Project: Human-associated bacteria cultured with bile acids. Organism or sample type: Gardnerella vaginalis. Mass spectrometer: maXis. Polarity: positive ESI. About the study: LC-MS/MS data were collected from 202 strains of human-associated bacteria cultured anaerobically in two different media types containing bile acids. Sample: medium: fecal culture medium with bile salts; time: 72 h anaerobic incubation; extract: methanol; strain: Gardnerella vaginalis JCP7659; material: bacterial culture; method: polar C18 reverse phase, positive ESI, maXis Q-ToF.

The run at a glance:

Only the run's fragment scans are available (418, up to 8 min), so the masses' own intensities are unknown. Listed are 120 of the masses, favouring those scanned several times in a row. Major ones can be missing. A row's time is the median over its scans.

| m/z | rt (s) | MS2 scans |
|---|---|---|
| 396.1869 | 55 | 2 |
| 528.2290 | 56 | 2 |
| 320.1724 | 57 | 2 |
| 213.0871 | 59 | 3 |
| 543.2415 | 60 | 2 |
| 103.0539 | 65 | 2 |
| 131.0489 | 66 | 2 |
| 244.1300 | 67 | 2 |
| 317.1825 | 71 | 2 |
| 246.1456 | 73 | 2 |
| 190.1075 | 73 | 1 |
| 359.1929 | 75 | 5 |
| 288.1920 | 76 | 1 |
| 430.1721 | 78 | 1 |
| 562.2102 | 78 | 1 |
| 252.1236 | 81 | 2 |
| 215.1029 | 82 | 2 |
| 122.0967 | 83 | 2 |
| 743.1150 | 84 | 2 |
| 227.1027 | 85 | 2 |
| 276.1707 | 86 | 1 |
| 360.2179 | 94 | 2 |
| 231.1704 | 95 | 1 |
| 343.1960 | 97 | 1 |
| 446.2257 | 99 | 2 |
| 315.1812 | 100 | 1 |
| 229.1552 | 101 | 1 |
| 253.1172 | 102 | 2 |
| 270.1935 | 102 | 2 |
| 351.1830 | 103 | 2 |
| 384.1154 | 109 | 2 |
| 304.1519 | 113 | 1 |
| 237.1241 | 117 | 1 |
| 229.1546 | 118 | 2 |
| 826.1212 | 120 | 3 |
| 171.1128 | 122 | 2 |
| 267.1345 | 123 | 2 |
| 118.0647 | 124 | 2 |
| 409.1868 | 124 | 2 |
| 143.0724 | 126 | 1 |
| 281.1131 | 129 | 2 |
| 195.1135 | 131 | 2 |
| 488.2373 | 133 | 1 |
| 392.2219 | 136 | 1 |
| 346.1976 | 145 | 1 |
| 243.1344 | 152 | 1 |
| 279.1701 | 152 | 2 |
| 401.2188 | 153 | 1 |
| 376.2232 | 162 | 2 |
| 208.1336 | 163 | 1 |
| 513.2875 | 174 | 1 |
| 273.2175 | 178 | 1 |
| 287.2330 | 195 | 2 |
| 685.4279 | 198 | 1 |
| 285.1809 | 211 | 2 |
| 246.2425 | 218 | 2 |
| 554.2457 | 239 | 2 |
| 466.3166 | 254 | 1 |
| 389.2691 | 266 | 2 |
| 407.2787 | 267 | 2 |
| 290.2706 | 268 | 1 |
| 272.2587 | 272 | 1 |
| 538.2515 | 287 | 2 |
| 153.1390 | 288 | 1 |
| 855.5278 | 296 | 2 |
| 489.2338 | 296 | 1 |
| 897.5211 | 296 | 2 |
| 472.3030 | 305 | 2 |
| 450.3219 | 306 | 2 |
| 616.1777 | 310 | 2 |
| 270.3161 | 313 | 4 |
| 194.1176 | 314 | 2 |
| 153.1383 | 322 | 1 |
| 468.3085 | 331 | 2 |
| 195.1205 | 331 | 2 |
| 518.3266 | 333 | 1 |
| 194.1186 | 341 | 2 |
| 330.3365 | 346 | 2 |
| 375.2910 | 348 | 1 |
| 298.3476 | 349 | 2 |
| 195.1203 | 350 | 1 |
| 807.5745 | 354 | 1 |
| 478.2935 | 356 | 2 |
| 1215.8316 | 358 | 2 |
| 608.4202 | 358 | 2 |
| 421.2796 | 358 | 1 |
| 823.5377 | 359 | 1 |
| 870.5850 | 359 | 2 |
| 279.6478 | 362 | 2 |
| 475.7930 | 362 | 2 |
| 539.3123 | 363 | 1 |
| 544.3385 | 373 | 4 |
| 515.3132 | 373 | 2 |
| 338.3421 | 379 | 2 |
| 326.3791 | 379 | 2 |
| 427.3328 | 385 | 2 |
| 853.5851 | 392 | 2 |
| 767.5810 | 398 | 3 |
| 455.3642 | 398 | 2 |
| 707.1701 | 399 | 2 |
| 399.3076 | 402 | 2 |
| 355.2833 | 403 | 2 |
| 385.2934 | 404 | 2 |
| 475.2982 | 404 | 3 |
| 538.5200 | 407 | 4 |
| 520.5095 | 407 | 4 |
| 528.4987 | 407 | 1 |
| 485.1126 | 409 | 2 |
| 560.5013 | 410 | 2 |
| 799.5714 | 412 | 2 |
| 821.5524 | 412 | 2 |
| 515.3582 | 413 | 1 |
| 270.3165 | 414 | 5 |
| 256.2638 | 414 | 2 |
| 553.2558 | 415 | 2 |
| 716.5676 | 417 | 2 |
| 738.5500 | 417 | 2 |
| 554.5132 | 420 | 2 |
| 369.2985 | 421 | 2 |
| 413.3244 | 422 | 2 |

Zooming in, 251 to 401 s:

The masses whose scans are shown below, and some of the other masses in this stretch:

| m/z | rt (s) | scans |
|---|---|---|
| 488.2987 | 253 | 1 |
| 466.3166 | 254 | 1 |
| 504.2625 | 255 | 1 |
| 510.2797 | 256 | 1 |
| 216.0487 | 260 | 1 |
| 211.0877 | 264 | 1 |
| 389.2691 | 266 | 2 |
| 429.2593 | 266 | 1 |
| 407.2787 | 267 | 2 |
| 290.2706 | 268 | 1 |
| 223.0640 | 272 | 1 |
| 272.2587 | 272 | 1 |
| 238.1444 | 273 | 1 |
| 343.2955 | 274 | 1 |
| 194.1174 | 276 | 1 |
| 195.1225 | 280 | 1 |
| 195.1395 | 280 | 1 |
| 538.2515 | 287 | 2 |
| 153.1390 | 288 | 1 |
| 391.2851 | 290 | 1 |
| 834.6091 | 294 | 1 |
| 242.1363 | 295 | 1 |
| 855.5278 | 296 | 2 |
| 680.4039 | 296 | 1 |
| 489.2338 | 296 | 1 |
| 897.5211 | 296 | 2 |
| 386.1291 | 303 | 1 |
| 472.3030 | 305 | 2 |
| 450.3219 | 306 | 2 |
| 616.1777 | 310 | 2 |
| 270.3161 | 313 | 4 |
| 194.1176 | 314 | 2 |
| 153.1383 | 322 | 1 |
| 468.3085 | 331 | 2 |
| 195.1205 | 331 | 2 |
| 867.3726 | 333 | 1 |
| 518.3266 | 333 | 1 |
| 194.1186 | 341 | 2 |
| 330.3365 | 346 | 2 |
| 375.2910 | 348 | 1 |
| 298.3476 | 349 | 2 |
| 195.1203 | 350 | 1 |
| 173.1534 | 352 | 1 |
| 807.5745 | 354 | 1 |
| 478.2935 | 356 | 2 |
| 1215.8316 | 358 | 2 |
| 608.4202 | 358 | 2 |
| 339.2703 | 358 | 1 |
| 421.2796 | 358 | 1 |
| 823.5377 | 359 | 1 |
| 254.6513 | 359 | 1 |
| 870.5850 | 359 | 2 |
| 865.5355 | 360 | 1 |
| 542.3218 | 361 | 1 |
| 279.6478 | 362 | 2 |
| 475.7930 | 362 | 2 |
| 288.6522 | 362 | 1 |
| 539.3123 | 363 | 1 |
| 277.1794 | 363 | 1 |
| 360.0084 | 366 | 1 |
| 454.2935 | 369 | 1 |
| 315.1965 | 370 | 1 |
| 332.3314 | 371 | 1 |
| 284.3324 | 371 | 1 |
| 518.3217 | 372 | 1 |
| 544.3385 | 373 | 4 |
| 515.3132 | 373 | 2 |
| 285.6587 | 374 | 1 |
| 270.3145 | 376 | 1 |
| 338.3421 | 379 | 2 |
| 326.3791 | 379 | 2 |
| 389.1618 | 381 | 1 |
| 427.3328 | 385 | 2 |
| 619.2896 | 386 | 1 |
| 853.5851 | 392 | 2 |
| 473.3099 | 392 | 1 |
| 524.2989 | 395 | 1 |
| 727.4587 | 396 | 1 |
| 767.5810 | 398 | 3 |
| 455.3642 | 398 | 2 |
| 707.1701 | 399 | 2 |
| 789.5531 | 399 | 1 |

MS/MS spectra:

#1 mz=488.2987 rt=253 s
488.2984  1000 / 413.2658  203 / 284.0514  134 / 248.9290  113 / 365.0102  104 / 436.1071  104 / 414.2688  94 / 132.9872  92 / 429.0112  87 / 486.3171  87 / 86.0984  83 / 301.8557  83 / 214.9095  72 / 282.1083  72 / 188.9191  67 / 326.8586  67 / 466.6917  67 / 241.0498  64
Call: Tentatively glycocholic acid, CC(CCC(=O)NCC(=O)O)C1CCC2C3C(O)CC4CC(O)CCC4(C)C3CC(O)C12C or a related isomer (C26H43NO6, [M+Na]+).

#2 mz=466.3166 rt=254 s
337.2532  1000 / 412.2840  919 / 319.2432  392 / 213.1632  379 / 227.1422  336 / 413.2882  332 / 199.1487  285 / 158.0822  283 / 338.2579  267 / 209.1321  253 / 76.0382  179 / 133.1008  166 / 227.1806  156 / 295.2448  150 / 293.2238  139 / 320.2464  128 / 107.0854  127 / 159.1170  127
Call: Elutes with scan 1, and the two masses fit one molecule, C26H43NO6, as [M+Na]+ there and [M+H]+ here. Fragments: 412.2840 C26H38NO3+, 337.2532 C24H33O+, 319.2432 C24H31+, 213.1632 C16H21+. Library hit: glycocholic acid; C26H43NO6; [M+H]+; CC(CCC(=O)NCC(=O)O)C1CCC2C3C(O)CC4CC(O)CCC4(C)C3CC(O)C12C.

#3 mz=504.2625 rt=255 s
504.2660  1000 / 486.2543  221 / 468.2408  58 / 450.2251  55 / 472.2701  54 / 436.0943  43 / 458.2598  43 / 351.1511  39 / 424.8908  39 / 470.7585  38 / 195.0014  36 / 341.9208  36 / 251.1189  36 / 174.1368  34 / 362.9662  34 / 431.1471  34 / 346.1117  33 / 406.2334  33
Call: Neutral losses: 2 H2O to 468.2408.

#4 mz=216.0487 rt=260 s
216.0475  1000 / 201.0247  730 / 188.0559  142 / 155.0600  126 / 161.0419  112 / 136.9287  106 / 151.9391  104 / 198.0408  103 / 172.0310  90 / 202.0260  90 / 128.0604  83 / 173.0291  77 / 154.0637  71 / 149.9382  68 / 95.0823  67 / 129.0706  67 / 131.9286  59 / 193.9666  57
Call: Ion C12H10NOS+, likely [M+H]+ of C12H9NOS; structure open. This scan alone may not settle the call.

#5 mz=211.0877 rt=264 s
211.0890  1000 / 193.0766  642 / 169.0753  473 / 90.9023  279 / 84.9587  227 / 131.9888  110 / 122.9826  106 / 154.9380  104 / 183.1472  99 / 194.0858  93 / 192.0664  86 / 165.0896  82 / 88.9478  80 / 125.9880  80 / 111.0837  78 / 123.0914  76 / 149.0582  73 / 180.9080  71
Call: Neutral losses: H2O to 193.0766. By mass alone: 123.0914 C7H11N2+.

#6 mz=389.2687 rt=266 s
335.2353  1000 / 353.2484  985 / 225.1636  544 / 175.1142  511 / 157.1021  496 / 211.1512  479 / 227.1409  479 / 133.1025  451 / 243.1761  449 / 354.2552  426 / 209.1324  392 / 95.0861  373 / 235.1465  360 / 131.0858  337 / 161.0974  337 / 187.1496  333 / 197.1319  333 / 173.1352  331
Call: Fragment formulas: 353.2484 C24H33O2+, 335.2353 C24H31O+, 225.1636 C17H21+. Composition C24H37O4+; not identified further.

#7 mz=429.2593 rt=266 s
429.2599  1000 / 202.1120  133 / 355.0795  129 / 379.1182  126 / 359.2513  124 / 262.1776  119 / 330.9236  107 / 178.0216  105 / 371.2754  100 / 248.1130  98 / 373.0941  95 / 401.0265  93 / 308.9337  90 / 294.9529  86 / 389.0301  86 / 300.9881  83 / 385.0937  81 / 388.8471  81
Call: Best ion formula, uncertain: C24H38NaO5+. This scan alone may not settle the call.

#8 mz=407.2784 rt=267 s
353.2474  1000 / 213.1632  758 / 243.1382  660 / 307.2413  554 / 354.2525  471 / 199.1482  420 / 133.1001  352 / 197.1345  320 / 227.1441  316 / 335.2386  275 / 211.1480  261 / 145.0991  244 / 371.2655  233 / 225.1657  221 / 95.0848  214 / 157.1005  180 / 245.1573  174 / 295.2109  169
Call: Likely 3-alpha-7-beta-12-keto, CC(CCC(=O)O)C1CCC2C3C(O)CC4CC(O)CCC4(C)C3CC(=O)C12C (C24H38O5, [M+H]+).

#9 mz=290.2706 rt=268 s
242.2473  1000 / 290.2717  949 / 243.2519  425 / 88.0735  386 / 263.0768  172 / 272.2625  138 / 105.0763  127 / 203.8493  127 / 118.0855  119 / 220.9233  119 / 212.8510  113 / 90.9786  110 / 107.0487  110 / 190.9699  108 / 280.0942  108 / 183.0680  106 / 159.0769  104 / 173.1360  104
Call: Unassigned.

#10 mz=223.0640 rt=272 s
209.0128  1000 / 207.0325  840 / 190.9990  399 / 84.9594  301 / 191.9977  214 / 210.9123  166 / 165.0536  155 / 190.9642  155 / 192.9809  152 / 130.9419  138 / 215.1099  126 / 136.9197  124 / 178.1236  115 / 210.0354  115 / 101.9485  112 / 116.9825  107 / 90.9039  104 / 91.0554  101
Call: Best ion formula, uncertain: C9H19S3+. This scan alone may not settle the call. Some main peaks are unassigned, so the spectrum may be mixed.

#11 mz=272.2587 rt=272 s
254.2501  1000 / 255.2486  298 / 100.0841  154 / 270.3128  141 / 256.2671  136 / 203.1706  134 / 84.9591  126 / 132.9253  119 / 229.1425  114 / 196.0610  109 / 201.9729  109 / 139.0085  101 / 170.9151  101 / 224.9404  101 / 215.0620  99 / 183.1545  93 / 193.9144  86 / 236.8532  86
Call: Best ion formula, uncertain: C16H34NO2+. Some main peaks are unassigned, so the spectrum may be mixed.

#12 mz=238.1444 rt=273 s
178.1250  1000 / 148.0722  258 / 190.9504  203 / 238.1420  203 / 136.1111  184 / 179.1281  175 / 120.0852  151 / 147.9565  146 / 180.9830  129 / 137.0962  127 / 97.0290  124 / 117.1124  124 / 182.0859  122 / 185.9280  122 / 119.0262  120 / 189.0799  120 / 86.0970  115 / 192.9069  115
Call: Best ion formula, uncertain: C13H20NO3+. Some main peaks are unassigned, so the spectrum may be mixed.

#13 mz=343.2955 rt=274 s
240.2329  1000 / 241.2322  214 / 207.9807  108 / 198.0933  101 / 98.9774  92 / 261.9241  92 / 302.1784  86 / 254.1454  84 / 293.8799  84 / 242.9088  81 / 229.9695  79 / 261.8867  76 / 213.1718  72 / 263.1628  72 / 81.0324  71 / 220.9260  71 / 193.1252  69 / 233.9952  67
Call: Composition C19H39N2O3+; not identified further. Class: Carboxylic acids and derivatives.

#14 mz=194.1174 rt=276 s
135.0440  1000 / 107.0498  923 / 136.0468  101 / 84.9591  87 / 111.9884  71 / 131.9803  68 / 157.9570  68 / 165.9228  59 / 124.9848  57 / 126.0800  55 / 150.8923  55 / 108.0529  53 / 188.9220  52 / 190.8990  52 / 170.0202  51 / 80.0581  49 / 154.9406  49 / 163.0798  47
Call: Composition C11H16NO2+; not identified further. This scan alone may not settle the call.

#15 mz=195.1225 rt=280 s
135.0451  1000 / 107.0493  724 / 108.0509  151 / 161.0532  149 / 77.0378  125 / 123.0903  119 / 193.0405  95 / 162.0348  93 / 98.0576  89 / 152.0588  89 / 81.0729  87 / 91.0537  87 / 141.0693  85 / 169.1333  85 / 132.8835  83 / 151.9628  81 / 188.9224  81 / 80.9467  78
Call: No confident match or formula.

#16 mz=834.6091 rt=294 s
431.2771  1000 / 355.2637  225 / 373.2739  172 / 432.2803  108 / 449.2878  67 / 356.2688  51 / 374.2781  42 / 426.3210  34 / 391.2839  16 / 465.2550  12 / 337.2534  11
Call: Best ion formula, uncertain: C48H84NO10+.

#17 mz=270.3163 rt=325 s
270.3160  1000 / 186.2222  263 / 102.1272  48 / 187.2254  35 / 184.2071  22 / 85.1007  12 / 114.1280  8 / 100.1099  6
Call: Composition C18H40N+; not identified further. Class: Organonitrogen compounds.

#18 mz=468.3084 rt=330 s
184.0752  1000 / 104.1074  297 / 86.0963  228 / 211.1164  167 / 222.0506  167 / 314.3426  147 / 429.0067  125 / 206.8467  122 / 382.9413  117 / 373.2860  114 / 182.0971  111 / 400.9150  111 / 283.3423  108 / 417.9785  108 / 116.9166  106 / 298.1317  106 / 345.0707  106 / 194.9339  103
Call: Composition C22H47NO7P+; not identified further. Class: Glycerophospholipids.

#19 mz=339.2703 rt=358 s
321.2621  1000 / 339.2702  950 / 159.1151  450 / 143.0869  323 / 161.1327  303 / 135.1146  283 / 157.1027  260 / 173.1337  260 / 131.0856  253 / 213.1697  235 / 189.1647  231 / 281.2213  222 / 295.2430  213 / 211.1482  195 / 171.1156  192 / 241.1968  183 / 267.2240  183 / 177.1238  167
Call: Best ion formula, uncertain: C24H35O+. This scan alone may not settle the call.

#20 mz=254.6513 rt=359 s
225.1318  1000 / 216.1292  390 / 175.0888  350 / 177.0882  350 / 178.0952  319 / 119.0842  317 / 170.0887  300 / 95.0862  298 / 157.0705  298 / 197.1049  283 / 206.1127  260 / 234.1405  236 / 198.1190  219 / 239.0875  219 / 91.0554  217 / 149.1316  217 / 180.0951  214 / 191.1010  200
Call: Not annotated.

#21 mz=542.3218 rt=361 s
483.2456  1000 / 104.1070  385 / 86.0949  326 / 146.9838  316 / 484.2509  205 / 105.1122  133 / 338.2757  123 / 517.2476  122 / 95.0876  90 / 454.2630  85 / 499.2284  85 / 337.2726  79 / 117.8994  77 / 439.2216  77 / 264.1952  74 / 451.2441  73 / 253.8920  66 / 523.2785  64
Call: A weak lead: LPC 18:2, C26H50NO7P, [M+Na]+.

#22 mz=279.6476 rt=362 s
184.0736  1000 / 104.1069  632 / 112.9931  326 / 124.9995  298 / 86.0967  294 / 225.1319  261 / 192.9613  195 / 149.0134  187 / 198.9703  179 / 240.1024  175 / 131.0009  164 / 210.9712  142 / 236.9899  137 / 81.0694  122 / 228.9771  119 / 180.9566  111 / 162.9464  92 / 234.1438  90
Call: Unknown.

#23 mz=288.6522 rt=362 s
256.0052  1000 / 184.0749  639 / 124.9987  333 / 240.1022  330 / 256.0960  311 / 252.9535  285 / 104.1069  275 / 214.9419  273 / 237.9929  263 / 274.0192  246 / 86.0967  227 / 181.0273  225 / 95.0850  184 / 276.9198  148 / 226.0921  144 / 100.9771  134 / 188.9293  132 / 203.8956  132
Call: By mass alone: 86.0967 C5H12N+.

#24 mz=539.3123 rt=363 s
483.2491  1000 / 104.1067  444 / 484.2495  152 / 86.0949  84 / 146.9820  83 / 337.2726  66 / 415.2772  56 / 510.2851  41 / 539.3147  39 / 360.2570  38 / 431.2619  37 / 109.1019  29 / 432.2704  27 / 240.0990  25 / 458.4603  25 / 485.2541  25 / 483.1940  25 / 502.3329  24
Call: Neutral losses: C4H8 to 483.2491. By mass alone: 104.1067 C5H14NO+.

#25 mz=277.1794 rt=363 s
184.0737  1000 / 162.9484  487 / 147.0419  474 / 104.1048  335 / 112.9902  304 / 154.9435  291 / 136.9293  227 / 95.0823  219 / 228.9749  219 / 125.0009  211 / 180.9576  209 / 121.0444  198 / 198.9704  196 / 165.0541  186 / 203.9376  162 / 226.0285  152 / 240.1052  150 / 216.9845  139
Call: Unassigned.

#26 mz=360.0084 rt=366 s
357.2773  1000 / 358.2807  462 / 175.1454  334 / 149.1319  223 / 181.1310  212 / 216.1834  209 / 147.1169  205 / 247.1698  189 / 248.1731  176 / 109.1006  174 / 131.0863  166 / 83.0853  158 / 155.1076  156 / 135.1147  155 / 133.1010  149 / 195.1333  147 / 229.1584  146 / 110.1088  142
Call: By mass alone: 149.1319 C11H17+, 147.1169 C11H15+, 131.0863 C10H11+, 109.1006 C8H13+, 83.0853 C6H11+.

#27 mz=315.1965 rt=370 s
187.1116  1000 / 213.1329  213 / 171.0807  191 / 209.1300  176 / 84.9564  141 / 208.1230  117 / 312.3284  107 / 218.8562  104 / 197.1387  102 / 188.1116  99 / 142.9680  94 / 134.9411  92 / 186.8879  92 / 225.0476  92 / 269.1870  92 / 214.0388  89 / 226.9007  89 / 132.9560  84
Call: Fragment formulas: 187.1116 C13H15O+, 171.0807 C12H11O+. Tentatively CC(C)c1ccc2c(c1)C(=O)CC1C(C)(C(=O)O)CCCC21C or a related isomer (C20H26O3, [M+H]+). Class: Prenol lipids.
Chance of each structure for C20H26O3 [M+H]+:
  CC(C)c1ccc2c(c1)C(=O)CC1C(C)(C(=O)O)CCCC21C 45%
  CCc1c(C)ccc2c1C(=O)CC1C(C)(C(=O)O)CCCC21C 4%
  not listed 51%

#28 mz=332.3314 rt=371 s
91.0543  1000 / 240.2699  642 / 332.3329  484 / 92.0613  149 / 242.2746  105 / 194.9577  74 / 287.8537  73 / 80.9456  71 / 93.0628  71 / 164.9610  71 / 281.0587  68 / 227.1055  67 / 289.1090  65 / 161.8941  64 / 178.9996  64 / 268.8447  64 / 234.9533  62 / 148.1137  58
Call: Fragment formulas: 240.2699 C16H34N+, 91.0543 C7H7+. Tentatively Benzyl-dimethyl-tetradecylammonium, CCCCCCCCCCCCCC[N+](C)(C)Cc1ccccc1 or a related isomer (C23H42N, [M]+). Class: Benzene and substituted derivatives.

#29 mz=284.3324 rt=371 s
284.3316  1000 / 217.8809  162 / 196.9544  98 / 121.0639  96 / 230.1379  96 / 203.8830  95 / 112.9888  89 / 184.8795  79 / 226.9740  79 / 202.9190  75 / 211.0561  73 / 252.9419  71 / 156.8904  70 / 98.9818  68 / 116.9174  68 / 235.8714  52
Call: Best ion formula, uncertain: C19H42N+. This scan alone may not settle the call.

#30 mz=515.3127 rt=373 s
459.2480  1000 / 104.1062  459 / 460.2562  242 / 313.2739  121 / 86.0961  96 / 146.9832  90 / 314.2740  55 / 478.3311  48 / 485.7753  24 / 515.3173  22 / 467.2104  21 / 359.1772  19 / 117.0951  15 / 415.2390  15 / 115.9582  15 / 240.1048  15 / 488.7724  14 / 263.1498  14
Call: Neutral losses: C4H8 to 459.2480. By mass alone: 104.1062 C5H14NO+, 86.0961 C5H12N+.

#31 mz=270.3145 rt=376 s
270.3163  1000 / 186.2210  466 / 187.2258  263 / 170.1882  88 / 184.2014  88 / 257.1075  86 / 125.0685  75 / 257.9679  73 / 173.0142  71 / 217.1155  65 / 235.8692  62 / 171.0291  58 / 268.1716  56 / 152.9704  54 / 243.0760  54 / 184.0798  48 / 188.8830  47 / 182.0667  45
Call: Composition C18H40N+; not identified further. This scan alone may not settle the call.

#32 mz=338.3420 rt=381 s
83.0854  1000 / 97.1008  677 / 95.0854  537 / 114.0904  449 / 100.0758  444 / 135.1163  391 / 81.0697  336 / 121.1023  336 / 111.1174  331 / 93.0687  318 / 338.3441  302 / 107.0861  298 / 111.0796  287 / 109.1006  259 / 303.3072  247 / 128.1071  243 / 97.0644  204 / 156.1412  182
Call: Fragment formulas: 135.1163 C10H15+, 114.0904 C6H12NO+, 100.0758 C5H10NO+, 97.1008 C7H13+, 95.0854 C7H11+, 83.0854 C6H11+. A weak lead: FA 22:1 amide, C22H43NO, [M+H]+.

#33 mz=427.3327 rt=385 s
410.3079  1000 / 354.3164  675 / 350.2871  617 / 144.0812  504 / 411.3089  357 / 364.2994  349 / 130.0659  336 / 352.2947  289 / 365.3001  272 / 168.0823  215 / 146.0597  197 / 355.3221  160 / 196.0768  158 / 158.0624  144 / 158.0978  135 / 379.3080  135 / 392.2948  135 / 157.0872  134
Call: Best ion formula, uncertain: C27H43N2O2+. This scan alone may not settle the call.

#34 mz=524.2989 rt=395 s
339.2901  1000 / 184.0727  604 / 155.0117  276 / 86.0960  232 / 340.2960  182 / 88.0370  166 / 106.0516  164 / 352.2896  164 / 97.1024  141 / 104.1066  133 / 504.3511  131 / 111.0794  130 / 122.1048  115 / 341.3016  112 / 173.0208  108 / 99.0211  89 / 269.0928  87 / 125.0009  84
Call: Fragment formulas: 339.2901 C21H39O3+, 184.0727 C5H15NO4P+, 104.1066 C5H14NO+, 86.0960 C5H12N+. Ion C24H47NO9P+, likely [M+H]+ of C24H46NO9P; structure open.

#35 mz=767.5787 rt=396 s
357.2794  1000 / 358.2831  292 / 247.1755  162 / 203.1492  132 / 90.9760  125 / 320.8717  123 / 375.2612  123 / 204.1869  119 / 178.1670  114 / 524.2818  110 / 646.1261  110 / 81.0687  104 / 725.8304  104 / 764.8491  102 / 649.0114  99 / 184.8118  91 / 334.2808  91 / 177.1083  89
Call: Composition C48H79O7+; not identified further. This scan alone may not settle the call.

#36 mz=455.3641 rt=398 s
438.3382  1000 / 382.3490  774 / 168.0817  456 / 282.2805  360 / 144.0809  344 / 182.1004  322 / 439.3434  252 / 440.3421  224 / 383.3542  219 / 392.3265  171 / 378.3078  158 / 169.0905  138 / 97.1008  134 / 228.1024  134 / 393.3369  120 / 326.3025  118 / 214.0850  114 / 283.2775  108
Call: Best ion formula, uncertain: C29H47N2O2+.

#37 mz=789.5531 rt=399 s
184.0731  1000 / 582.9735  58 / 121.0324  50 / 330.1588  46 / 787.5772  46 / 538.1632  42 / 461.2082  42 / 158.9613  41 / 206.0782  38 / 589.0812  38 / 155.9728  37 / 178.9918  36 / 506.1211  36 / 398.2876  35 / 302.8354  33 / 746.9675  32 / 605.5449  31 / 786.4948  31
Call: A weak lead: SM 40:8;O3, C45H77N2O7P, [M+H]+.

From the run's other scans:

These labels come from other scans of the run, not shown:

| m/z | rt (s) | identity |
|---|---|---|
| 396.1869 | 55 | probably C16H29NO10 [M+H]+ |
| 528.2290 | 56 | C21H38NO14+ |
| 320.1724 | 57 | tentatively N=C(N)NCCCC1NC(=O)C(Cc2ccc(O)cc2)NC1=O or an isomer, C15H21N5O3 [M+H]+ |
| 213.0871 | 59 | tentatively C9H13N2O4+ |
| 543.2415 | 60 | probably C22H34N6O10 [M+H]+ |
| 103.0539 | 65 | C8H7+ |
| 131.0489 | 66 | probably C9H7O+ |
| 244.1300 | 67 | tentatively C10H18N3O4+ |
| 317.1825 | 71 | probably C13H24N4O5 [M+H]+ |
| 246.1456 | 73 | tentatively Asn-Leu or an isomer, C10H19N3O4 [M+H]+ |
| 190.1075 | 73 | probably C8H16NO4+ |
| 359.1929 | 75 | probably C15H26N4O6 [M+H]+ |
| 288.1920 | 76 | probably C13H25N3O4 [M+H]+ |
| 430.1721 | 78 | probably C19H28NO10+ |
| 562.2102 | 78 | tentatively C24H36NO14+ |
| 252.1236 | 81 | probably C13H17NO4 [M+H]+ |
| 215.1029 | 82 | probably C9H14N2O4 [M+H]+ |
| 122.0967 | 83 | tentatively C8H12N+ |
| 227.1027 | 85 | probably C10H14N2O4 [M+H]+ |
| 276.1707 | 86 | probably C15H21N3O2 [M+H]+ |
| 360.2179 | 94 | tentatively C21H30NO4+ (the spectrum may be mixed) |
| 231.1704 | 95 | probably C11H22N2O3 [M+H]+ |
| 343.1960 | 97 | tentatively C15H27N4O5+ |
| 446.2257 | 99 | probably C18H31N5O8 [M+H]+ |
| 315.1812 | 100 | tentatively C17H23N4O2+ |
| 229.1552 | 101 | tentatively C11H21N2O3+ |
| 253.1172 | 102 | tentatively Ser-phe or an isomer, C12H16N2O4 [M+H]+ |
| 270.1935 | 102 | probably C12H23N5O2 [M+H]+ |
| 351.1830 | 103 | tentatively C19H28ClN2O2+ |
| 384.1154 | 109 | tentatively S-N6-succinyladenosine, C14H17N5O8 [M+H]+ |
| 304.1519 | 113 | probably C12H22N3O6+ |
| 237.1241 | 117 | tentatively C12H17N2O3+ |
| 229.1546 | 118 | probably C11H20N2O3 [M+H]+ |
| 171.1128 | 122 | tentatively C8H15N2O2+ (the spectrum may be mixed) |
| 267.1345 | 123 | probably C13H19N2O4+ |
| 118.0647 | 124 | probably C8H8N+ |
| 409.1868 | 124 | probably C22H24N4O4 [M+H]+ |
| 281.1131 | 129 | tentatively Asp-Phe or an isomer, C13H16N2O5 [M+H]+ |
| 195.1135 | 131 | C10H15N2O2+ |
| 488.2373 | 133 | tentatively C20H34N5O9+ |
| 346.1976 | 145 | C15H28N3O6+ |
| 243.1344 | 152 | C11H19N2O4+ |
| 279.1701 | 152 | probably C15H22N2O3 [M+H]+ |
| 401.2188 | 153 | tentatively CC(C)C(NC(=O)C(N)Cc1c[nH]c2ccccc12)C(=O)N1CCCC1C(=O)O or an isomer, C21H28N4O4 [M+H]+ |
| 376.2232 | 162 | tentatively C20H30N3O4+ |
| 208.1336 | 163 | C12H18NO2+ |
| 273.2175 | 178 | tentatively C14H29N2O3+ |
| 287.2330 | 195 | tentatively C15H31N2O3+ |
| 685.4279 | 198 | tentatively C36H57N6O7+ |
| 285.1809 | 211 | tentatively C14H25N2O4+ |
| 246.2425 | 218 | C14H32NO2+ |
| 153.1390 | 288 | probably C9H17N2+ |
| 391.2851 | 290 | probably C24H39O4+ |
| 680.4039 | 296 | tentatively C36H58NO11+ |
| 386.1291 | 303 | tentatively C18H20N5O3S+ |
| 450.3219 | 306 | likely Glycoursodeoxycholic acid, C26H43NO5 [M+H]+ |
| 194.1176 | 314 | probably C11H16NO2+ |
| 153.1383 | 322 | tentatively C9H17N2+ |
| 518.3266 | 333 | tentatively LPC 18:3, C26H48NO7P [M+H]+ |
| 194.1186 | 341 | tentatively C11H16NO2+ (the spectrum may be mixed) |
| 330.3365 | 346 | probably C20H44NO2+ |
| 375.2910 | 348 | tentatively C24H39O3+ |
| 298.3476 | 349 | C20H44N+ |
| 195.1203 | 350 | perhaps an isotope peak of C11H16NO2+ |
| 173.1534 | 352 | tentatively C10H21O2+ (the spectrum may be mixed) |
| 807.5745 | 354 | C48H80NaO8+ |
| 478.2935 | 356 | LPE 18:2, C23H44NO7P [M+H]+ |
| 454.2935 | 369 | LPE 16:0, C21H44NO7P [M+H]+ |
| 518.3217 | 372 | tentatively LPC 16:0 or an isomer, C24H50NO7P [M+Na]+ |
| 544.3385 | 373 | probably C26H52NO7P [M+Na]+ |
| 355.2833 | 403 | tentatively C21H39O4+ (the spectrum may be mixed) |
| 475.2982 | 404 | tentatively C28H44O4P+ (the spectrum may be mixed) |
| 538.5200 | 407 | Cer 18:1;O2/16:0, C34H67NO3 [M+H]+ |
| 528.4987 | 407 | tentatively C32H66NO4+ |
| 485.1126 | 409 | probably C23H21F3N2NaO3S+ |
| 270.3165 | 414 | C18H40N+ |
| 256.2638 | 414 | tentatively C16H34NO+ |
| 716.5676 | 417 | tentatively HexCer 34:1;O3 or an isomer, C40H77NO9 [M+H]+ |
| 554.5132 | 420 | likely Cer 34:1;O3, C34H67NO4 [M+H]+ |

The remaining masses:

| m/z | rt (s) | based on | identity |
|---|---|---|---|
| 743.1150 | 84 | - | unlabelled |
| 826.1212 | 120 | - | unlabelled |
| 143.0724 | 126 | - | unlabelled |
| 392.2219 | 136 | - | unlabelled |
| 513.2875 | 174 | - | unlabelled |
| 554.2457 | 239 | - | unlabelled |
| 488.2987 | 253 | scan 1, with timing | probably [M+Na]+ of the molecule that gives 466.3166 (putatively glycocholic acid) |
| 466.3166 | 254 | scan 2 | putatively glycocholic acid, C26H43NO6 [M+H]+ |
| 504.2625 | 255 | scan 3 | unlabelled |
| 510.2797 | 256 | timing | probably [M+2Na-H]+ of the molecule that gives 466.3166 (putatively glycocholic acid) |
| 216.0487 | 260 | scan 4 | probably C12H9NOS [M+H]+ |
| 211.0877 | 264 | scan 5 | unlabelled |
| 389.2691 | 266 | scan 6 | probably C24H37O4+ |
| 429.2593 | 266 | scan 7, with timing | probably [M+Na]+ of the molecule that gives 407.2787 (likely 3-alpha-7-beta-12-keto) |
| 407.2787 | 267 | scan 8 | likely 3-alpha-7-beta-12-keto, C24H38O5 [M+H]+ |
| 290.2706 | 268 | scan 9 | unlabelled |
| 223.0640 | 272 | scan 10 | tentatively C9H19S3+ (the spectrum may be mixed) |
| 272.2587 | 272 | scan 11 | tentatively C16H34NO2+ (the spectrum may be mixed) |
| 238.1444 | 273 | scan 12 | tentatively C13H20NO3+ (the spectrum may be mixed) |
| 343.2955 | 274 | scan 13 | C19H39N2O3+ |
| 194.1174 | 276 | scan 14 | probably C11H16NO2+ |
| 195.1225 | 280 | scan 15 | unlabelled |
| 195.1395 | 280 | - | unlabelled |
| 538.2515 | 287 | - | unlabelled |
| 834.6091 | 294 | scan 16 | tentatively C48H84NO10+ |
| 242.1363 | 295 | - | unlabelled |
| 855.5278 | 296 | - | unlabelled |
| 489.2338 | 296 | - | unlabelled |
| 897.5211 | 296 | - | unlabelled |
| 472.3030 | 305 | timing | probably [M+Na]+ of the molecule that gives 450.3219 (likely Glycoursodeoxycholic acid) |
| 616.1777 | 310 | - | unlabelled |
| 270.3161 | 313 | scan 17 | C18H40N+ |
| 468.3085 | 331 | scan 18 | C22H47NO7P+ |
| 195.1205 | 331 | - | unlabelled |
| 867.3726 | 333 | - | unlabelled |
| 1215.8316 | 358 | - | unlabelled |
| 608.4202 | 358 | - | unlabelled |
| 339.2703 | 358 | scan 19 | tentatively C24H35O+ |
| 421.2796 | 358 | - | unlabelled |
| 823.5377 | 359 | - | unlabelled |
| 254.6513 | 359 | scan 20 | unlabelled |
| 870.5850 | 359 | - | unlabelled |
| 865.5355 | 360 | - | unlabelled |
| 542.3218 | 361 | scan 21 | tentatively LPC 18:2, C26H50NO7P [M+Na]+ |
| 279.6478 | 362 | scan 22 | unlabelled |
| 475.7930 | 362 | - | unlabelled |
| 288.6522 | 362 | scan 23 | unlabelled |
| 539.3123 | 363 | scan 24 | unlabelled |
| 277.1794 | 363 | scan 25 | unlabelled |
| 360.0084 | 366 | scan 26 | unlabelled |
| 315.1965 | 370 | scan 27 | tentatively CC(C)c1ccc2c(c1)C(=O)CC1C(C)(C(=O)O)CCCC21C or an isomer, C20H26O3 [M+H]+ |
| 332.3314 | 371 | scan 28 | tentatively Benzyl-dimethyl-tetradecylammonium or an isomer, C23H42N [M]+, usually a lab contaminant |
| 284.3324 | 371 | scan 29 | tentatively C19H42N+ |
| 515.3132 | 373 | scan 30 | unlabelled |
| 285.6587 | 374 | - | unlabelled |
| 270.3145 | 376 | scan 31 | probably C18H40N+ |
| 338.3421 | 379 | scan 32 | tentatively FA 22:1 amide, C22H43NO [M+H]+, usually a lab contaminant |
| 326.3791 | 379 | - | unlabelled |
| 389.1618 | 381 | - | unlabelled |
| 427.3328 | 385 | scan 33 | tentatively C27H43N2O2+ |
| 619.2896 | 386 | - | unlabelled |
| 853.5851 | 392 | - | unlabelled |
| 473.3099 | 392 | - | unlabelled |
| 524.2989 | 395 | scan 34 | probably C24H46NO9P [M+H]+ |
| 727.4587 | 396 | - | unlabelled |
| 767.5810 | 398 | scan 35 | probably C48H79O7+ |
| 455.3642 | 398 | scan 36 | tentatively C29H47N2O2+ |
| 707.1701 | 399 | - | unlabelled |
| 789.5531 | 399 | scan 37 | tentatively SM 40:8;O3, C45H77N2O7P [M+H]+ |
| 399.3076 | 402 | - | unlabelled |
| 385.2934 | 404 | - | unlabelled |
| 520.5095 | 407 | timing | probably [M+H-H2O]+ of the molecule that gives 538.5200 (Cer 18:1;O2/16:0) |
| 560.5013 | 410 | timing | probably [M+Na]+ of the molecule that gives 538.5200 (Cer 18:1;O2/16:0) |
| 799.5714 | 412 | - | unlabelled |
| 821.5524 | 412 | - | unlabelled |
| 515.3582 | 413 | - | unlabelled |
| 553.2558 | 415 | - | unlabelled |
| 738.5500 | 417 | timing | probably [M+Na]+ of the molecule that gives 716.5676 (tentatively HexCer 34:1;O3 or an isomer) |
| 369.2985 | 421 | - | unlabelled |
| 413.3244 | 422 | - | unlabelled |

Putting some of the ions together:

- At 254 s, 3 masses probably come from one molecule, putatively glycocholic acid (C26H43NO6): 466.3166 [M+H]+, 488.2987 [M+Na]+ and 510.2797 [M+2Na-H]+.
- At 267 s, 2 masses probably come from one molecule, likely 3-alpha-7-beta-12-keto (C24H38O5): 407.2787 [M+H]+ and 429.2593 [M+Na]+.
- At 306 s, 2 masses probably come from one molecule, likely Glycoursodeoxycholic acid (C26H43NO5): 450.3219 [M+H]+ and 472.3030 [M+Na]+.
- At 407 s, 3 masses probably come from one molecule, Cer 18:1;O2/16:0 (C34H67NO3): 538.5200 [M+H]+, 560.5013 [M+Na]+ and 520.5095 [M+H-H2O]+.
- At 417 s, 2 masses probably come from one molecule, tentatively HexCer 34:1;O3 or an isomer (C40H77NO9): 716.5676 [M+H]+ and 738.5500 [M+Na]+.